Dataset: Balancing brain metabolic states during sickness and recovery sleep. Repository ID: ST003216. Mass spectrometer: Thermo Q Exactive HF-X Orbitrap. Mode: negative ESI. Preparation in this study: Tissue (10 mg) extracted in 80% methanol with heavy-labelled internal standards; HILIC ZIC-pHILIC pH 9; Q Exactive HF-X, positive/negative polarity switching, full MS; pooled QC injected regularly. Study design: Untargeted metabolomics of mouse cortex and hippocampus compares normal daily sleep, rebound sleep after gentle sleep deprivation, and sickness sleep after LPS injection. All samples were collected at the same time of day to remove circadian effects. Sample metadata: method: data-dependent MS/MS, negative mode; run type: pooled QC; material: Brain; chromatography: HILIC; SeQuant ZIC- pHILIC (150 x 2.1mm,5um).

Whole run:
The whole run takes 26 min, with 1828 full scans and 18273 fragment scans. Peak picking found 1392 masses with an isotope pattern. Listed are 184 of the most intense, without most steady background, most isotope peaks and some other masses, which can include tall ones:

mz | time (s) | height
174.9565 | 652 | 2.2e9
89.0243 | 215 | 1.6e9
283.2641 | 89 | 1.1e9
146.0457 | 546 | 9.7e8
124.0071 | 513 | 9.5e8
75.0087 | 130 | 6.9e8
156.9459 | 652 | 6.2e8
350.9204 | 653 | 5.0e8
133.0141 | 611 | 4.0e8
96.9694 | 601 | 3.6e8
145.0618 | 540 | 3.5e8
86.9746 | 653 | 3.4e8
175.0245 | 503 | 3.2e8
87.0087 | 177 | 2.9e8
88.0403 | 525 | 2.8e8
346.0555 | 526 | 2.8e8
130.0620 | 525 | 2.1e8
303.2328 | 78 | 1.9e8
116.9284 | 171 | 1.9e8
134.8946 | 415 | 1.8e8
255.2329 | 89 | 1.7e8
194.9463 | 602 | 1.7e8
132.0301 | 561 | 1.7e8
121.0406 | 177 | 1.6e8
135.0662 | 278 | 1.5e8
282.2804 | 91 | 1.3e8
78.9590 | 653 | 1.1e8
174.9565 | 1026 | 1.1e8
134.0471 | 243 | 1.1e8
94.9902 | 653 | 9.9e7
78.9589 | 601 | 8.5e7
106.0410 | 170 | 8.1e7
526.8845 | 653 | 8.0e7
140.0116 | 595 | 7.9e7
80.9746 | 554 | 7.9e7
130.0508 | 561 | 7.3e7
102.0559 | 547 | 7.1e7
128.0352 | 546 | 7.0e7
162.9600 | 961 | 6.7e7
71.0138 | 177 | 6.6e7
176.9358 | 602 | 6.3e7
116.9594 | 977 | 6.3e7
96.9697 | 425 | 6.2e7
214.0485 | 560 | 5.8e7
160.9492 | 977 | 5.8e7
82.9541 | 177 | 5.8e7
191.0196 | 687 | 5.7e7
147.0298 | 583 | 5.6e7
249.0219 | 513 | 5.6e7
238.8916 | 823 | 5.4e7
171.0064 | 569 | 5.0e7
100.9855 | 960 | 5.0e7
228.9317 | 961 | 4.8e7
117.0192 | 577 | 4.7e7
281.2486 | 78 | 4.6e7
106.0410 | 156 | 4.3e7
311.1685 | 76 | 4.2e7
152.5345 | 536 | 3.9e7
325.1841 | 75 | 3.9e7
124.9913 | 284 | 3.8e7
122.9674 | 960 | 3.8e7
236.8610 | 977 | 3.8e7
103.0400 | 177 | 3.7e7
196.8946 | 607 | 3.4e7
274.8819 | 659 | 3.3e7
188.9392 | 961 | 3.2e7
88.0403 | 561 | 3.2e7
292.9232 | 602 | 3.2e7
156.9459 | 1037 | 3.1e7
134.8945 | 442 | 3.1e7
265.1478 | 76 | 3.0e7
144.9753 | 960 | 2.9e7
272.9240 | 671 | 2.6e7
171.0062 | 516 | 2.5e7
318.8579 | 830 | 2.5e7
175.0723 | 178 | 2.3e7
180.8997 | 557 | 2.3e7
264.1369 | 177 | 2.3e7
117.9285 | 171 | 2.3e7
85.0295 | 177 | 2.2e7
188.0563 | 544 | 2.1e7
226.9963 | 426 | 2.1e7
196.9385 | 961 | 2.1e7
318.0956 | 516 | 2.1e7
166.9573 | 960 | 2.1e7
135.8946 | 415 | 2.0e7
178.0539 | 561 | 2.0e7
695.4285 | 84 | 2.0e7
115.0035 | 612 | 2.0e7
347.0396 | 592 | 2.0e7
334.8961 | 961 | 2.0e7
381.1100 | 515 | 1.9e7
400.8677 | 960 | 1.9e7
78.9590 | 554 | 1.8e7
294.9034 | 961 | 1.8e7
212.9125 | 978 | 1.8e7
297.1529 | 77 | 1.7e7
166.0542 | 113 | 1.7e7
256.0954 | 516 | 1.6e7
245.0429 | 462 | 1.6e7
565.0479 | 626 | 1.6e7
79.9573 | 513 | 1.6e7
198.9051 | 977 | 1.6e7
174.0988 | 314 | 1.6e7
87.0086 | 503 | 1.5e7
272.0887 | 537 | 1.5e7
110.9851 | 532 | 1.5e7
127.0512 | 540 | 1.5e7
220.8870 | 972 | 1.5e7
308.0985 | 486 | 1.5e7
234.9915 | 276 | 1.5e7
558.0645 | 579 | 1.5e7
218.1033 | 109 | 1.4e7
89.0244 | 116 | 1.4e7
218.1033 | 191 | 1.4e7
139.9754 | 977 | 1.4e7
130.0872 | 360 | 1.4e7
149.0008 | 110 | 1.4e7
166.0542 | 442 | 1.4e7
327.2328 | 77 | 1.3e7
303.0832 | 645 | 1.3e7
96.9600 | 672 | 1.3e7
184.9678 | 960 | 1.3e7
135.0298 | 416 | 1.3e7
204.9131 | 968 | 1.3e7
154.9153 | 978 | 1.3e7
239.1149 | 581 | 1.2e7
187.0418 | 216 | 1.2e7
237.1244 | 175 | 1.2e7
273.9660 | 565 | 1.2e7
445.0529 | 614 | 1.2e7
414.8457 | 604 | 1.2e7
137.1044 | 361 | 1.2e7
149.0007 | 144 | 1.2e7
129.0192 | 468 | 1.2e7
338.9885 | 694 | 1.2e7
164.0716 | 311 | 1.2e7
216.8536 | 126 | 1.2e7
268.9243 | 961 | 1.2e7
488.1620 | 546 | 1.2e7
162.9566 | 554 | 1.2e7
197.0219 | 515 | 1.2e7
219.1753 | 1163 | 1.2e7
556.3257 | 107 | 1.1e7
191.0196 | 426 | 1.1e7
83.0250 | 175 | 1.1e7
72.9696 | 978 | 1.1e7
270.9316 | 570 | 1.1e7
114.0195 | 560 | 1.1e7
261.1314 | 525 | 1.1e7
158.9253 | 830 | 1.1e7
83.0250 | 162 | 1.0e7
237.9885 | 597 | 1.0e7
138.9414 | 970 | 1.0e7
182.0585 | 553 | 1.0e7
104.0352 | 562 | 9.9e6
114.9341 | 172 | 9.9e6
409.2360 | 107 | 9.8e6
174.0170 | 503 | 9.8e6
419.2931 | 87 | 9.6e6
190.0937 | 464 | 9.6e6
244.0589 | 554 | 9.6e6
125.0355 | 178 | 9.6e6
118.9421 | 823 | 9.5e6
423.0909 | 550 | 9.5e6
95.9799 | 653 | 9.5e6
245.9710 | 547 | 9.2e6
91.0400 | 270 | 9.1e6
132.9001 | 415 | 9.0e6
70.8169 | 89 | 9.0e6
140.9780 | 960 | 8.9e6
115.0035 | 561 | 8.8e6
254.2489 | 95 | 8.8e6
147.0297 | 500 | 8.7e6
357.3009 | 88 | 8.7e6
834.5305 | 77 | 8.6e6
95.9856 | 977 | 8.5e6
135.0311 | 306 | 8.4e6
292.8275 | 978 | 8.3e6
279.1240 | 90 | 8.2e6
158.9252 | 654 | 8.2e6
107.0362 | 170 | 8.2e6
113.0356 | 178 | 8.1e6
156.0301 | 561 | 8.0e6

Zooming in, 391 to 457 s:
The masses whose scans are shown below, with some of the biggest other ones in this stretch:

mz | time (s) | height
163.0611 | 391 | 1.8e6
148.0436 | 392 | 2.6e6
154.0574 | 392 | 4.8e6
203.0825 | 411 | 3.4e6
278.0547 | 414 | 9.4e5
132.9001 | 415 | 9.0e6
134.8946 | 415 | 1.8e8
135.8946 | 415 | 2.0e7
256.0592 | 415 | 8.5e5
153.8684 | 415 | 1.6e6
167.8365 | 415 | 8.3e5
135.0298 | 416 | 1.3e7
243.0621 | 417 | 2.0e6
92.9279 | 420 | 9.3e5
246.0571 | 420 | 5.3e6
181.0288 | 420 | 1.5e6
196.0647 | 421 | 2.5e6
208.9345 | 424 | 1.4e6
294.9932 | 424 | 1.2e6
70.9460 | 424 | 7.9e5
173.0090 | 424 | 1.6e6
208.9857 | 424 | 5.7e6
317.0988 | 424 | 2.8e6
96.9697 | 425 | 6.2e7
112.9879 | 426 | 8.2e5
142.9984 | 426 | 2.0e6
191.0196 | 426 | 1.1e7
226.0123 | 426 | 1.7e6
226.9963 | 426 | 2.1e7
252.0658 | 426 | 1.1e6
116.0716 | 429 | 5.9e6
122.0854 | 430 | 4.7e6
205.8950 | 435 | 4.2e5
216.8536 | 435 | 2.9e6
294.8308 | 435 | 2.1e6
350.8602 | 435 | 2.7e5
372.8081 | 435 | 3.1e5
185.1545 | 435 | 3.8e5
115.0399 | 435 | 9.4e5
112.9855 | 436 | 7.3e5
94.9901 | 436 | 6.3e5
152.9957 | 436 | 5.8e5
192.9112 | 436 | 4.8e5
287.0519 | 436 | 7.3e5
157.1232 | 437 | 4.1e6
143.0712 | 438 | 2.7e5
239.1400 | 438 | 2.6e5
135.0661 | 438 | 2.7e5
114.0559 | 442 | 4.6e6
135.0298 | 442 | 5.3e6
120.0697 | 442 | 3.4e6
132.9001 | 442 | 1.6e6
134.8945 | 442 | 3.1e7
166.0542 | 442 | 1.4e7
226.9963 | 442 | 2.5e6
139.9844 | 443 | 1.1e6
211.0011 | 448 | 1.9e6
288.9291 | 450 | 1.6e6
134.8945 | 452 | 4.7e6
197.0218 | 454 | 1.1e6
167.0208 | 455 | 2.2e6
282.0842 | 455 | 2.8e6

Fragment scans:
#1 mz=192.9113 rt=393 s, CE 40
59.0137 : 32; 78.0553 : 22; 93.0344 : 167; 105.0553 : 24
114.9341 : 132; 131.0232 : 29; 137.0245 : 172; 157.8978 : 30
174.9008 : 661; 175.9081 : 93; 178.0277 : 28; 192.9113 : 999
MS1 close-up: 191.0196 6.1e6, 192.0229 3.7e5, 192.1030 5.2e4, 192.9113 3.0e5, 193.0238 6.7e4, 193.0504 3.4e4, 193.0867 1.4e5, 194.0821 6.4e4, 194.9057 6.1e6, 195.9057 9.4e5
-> Likely inorganic or metal-containing ion. Estimated probability 0.80.

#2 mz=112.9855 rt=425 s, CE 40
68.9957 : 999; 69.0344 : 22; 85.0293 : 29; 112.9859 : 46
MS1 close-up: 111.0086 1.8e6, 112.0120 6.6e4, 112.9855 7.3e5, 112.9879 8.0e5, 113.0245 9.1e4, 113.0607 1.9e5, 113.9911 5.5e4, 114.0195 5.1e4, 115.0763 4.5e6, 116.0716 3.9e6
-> Tentatively Trifluoroacetic acid, O=C(O)C(F)(F)F or a related isomer (C2HF3O2, [M-H]-). Estimated probability 0.52. Class: Carboxylic acids and derivatives. The spectrum may be mixed.
Fragment ions:
m/z 68.9957 CF3- loss of CO2
m/z 112.9859 C2F3O2- (precursor)
Possible structures for C2HF3O2 [M-H]- (probability):
49% Trifluoroacetic acid, O=C(O)C(F)(F)F
51% not listed

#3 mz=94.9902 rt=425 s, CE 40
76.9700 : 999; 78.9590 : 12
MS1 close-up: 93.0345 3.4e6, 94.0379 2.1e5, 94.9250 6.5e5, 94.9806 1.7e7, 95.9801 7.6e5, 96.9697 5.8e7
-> Ion formula probably CH4O3P-. Some main peaks are unassigned, so the spectrum may be mixed. The spectrum may be mixed.

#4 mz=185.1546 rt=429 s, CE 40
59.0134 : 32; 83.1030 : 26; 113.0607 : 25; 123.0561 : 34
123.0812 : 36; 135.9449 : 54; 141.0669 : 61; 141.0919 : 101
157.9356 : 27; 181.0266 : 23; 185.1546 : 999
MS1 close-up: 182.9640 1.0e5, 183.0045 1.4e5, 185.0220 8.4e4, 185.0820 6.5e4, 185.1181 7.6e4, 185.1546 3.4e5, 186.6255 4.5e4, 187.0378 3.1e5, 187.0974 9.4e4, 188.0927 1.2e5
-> Likely formula C11H22O2 ([M-H]-, ion C11H21O2-).

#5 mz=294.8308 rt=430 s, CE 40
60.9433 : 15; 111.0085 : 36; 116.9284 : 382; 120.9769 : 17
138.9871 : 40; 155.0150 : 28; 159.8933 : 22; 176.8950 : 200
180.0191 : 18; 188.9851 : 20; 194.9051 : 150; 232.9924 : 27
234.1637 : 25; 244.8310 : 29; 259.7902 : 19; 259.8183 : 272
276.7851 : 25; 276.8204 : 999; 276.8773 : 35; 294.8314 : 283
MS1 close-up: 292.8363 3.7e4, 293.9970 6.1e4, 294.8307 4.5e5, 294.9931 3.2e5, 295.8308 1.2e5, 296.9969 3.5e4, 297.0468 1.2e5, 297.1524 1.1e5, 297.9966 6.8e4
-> Likely inorganic or metal-containing ion. Estimated probability 0.80.

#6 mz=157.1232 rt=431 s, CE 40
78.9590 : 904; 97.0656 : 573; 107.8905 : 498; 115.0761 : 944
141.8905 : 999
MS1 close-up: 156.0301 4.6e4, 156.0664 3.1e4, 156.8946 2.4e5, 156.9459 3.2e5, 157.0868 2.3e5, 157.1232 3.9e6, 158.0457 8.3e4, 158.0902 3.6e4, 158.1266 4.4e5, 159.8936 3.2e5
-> Likely formula C9H18O2 ([M-H]-, ion C9H17O2-). Some main peaks are unassigned, so the spectrum may be mixed.

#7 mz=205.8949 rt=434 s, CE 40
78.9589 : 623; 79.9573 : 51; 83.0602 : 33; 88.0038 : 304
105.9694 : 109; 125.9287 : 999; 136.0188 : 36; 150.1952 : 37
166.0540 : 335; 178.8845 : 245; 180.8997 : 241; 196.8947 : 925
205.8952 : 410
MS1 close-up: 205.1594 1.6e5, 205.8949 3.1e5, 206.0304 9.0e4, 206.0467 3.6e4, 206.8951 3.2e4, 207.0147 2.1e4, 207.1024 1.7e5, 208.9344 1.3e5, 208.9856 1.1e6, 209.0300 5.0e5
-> Likely inorganic or metal-containing ion. Estimated probability 0.80.

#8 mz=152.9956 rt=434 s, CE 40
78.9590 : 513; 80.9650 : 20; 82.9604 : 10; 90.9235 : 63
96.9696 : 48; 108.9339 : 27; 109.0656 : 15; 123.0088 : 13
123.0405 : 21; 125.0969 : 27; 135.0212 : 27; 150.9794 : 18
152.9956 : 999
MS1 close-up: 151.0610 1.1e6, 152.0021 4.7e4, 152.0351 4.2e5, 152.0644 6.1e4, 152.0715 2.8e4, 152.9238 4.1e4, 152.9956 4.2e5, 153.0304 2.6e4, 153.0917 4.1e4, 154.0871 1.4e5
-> Likely inorganic or metal-containing ion. Estimated probability 0.80.

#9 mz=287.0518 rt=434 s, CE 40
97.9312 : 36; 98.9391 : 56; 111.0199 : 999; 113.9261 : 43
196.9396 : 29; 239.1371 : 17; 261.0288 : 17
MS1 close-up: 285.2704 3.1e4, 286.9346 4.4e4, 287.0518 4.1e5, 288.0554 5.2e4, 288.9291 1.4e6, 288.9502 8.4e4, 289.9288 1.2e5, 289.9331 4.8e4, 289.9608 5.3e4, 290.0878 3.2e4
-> Likely formula C10H12N2O8 ([M-H]-, ion C10H11N2O8-). Estimated probability 0.75.
Fragment ions:
m/z 111.0199 C4H3N2O2-
Possible structures for C10H12N2O8 [M-H]- (probability):
16% Orotidine, O=C(O)c1cc(=O)[nH]c(=O)n1C1OC(CO)C(O)C1O
3% O=C(O)C1(n2ccc(=O)[nH]c2=O)OC(CO)C(O)C1O
81% not listed

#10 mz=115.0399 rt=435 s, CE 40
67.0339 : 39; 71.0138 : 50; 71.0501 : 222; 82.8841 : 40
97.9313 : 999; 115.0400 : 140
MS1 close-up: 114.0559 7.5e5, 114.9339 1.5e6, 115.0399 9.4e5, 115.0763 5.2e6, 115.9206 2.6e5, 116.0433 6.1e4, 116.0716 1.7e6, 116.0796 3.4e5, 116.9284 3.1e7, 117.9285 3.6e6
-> Likely formula C5H8O3 ([M-H]-, ion C5H7O3-). The spectrum may be mixed.

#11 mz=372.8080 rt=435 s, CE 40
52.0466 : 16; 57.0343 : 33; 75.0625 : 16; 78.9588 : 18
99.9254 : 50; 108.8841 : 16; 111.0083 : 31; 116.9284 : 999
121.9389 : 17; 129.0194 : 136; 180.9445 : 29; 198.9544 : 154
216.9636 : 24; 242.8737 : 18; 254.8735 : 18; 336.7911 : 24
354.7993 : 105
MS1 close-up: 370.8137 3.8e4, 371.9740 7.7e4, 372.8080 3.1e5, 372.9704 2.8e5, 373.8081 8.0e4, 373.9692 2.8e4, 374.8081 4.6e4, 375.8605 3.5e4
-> Likely inorganic or metal-containing ion. Estimated probability 0.80. The spectrum may be mixed.

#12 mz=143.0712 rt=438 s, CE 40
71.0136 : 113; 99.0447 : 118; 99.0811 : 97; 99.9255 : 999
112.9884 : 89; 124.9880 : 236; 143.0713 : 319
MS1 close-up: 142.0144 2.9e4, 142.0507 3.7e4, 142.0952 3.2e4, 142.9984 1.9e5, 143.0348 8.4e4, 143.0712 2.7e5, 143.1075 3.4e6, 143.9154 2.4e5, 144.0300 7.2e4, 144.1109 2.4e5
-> Ion formula probably C7H11O3-. The spectrum may be mixed.

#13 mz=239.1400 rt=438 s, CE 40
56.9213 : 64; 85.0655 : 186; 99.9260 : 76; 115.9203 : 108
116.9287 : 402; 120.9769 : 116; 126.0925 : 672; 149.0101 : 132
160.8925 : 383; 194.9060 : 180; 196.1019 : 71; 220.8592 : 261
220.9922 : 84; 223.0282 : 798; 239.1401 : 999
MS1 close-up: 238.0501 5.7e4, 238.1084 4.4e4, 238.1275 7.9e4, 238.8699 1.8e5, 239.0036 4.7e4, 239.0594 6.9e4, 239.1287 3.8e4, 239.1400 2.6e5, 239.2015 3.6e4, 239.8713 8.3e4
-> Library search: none. Formula: undetermined. The spectrum may be mixed.

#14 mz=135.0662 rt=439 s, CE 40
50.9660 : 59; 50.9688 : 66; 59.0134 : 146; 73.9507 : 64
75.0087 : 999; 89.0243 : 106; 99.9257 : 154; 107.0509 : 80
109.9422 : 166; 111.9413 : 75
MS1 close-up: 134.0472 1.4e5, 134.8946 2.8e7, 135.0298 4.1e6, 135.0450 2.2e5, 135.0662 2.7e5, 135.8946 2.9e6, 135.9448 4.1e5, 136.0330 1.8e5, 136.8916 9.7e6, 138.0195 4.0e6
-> Likely formula C5H12O4 ([M-H]-, ion C5H11O4-). Estimated probability 0.77. The spectrum may be mixed.
Fragment ions:
m/z 59.0134 C2H3O2- loss of C3H8O2
m/z 75.0087 C2H3O3- loss of C3H8O
m/z 89.0243 C3H5O3- loss of C2H6O

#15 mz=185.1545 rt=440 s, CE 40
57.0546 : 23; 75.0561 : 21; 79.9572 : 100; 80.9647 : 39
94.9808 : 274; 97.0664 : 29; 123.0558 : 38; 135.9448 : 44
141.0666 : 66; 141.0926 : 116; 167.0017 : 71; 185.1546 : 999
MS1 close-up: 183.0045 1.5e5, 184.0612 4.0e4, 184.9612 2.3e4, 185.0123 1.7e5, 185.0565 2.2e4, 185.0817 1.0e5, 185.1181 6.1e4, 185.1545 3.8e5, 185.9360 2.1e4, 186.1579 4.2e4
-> Ion formula C11H21O2-; adduct and structure open. The spectrum may be mixed.

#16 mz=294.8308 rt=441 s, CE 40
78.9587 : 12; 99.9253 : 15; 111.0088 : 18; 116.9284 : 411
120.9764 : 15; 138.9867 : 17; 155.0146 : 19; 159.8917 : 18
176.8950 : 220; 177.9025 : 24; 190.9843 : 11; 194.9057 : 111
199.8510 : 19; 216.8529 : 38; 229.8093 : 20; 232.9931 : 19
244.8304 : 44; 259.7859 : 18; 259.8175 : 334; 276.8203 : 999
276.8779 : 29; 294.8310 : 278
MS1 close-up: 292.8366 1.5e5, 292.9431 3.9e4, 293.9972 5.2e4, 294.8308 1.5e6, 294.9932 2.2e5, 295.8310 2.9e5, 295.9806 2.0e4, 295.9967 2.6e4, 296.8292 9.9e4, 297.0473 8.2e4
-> Likely inorganic or metal-containing ion. Estimated probability 0.80.

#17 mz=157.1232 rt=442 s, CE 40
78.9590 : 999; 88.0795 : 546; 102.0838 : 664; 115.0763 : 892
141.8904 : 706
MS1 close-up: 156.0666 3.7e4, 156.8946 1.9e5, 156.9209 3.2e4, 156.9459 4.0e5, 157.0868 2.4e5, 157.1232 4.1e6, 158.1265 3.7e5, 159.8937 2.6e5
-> Likely formula C9H18O2 ([M-H]-, ion C9H17O2-). Some main peaks are unassigned, so the spectrum may be mixed.

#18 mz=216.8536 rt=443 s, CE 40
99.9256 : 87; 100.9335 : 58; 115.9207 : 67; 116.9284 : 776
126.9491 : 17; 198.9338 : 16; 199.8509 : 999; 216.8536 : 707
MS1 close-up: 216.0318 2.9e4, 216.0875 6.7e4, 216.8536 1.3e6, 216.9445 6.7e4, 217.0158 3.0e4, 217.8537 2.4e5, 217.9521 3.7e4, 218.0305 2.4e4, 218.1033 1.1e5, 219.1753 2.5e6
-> Likely inorganic or metal-containing ion. Estimated probability 0.80.

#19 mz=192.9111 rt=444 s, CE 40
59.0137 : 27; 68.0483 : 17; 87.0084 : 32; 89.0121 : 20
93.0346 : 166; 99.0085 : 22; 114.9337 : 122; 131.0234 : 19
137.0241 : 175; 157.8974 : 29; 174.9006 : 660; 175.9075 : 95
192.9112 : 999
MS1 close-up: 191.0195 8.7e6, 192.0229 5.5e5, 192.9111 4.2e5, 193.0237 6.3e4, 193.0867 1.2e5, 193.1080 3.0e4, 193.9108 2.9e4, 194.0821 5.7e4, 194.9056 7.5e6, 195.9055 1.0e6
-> Likely inorganic or metal-containing ion. Estimated probability 0.80.

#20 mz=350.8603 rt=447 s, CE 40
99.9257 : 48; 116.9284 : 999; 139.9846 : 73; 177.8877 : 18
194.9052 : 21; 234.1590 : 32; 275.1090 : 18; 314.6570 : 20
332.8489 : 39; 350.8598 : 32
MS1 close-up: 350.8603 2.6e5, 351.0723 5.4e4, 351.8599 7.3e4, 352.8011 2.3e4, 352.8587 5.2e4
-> Likely inorganic or metal-containing ion. Estimated probability 0.80.

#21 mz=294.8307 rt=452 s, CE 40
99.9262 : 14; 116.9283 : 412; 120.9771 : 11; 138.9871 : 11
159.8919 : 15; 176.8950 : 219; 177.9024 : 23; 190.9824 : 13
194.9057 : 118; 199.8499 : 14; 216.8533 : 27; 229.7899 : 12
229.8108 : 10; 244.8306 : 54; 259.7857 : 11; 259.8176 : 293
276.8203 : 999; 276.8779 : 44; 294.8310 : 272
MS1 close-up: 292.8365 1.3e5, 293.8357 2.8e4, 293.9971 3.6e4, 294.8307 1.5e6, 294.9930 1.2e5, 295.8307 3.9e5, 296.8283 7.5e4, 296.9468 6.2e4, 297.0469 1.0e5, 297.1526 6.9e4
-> Likely inorganic or metal-containing ion. Estimated probability 0.80.

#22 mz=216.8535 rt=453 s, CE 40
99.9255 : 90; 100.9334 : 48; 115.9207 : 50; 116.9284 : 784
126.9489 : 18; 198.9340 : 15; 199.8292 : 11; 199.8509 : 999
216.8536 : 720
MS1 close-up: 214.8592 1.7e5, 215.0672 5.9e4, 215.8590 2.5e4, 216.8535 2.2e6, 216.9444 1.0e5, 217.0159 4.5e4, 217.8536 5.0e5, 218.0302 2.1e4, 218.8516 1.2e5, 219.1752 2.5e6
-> Likely inorganic or metal-containing ion. Estimated probability 0.80.

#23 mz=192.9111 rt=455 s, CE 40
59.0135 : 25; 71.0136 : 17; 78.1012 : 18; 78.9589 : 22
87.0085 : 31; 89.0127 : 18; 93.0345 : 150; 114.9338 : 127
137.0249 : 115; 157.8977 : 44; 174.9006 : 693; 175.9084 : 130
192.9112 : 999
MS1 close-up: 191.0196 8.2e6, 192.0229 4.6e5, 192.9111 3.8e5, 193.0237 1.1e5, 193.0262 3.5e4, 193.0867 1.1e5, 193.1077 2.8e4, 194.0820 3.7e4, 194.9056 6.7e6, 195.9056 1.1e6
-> Likely inorganic or metal-containing ion. Estimated probability 0.80.

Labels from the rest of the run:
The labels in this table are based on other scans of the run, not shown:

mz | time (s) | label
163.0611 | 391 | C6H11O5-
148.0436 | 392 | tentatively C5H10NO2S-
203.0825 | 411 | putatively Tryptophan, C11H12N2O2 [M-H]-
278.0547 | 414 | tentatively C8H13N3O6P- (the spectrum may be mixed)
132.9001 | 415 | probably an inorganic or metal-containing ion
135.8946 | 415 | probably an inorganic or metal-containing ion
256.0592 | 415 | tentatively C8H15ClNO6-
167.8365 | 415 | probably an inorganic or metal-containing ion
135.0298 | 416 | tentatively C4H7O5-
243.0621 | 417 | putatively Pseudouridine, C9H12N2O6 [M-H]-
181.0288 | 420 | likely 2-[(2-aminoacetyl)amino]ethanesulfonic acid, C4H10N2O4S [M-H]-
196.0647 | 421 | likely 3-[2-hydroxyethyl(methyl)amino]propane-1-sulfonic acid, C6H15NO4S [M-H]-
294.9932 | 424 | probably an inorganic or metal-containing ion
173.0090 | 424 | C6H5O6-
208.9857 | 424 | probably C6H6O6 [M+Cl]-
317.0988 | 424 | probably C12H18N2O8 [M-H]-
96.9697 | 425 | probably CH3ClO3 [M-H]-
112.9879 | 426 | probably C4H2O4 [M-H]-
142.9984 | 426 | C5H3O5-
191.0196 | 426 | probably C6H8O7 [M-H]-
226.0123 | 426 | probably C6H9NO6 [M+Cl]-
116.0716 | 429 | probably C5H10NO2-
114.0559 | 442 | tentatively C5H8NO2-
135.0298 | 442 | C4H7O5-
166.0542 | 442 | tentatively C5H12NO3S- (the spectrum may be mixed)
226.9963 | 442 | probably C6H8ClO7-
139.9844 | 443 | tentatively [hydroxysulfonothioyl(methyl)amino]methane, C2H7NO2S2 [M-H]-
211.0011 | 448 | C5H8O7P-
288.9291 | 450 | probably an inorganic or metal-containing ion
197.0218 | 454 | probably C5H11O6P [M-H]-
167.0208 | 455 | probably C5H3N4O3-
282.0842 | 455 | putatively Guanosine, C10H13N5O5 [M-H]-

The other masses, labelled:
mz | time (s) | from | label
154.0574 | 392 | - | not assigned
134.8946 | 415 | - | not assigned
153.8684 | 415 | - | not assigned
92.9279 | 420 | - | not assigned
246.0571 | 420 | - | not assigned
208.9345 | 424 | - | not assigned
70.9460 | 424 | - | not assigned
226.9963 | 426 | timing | probably [M+Cl]- of the molecule that gives 191.0196 (C6H8O7)
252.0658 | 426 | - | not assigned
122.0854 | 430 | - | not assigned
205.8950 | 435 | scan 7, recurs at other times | probably an inorganic or metal-containing ion (perhaps background, or a peak's tail)
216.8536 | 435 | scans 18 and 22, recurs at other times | probably an inorganic or metal-containing ion (perhaps background, or a peak's tail)
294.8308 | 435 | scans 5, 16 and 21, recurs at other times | probably an inorganic or metal-containing ion (perhaps background, or a peak's tail)
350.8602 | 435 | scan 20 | probably an inorganic or metal-containing ion
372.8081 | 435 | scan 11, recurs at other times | probably an inorganic or metal-containing ion (perhaps background, or a peak's tail)
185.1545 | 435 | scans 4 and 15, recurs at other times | probably C11H22O2 [M-H]- (perhaps background, or a peak's tail)
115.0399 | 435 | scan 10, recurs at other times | probably C5H8O3 [M-H]- (the spectrum may be mixed) (perhaps background, or a peak's tail)
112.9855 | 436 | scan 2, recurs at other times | tentatively Trifluoroacetic acid or an isomer, C2HF3O2 [M-H]- (the spectrum may be mixed), usually a lab contaminant (perhaps background, or a peak's tail)
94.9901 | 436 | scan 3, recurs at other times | tentatively CH4O3P- (the spectrum may be mixed) (perhaps background, or a peak's tail)
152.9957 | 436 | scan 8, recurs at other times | probably an inorganic or metal-containing ion (perhaps background, or a peak's tail)
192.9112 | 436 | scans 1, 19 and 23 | probably an inorganic or metal-containing ion
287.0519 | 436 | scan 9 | probably C10H12N2O8 [M-H]-
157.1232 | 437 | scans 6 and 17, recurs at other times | probably C9H18O2 [M-H]- (the spectrum may be mixed) (perhaps background, or a peak's tail)
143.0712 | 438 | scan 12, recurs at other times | tentatively C7H11O3- (the spectrum may be mixed) (perhaps background, or a peak's tail)
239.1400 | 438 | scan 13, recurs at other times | not assigned (perhaps background, or a peak's tail)
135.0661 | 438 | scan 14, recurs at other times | probably C5H12O4 [M-H]- (the spectrum may be mixed) (perhaps background, or a peak's tail)
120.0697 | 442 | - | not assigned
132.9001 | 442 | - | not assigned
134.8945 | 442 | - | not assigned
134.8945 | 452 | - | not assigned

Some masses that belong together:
- At 426 s, 2 masses probably come from one molecule, C6H8O7: 191.0196 [M-H]- and 226.9963 [M+Cl]-.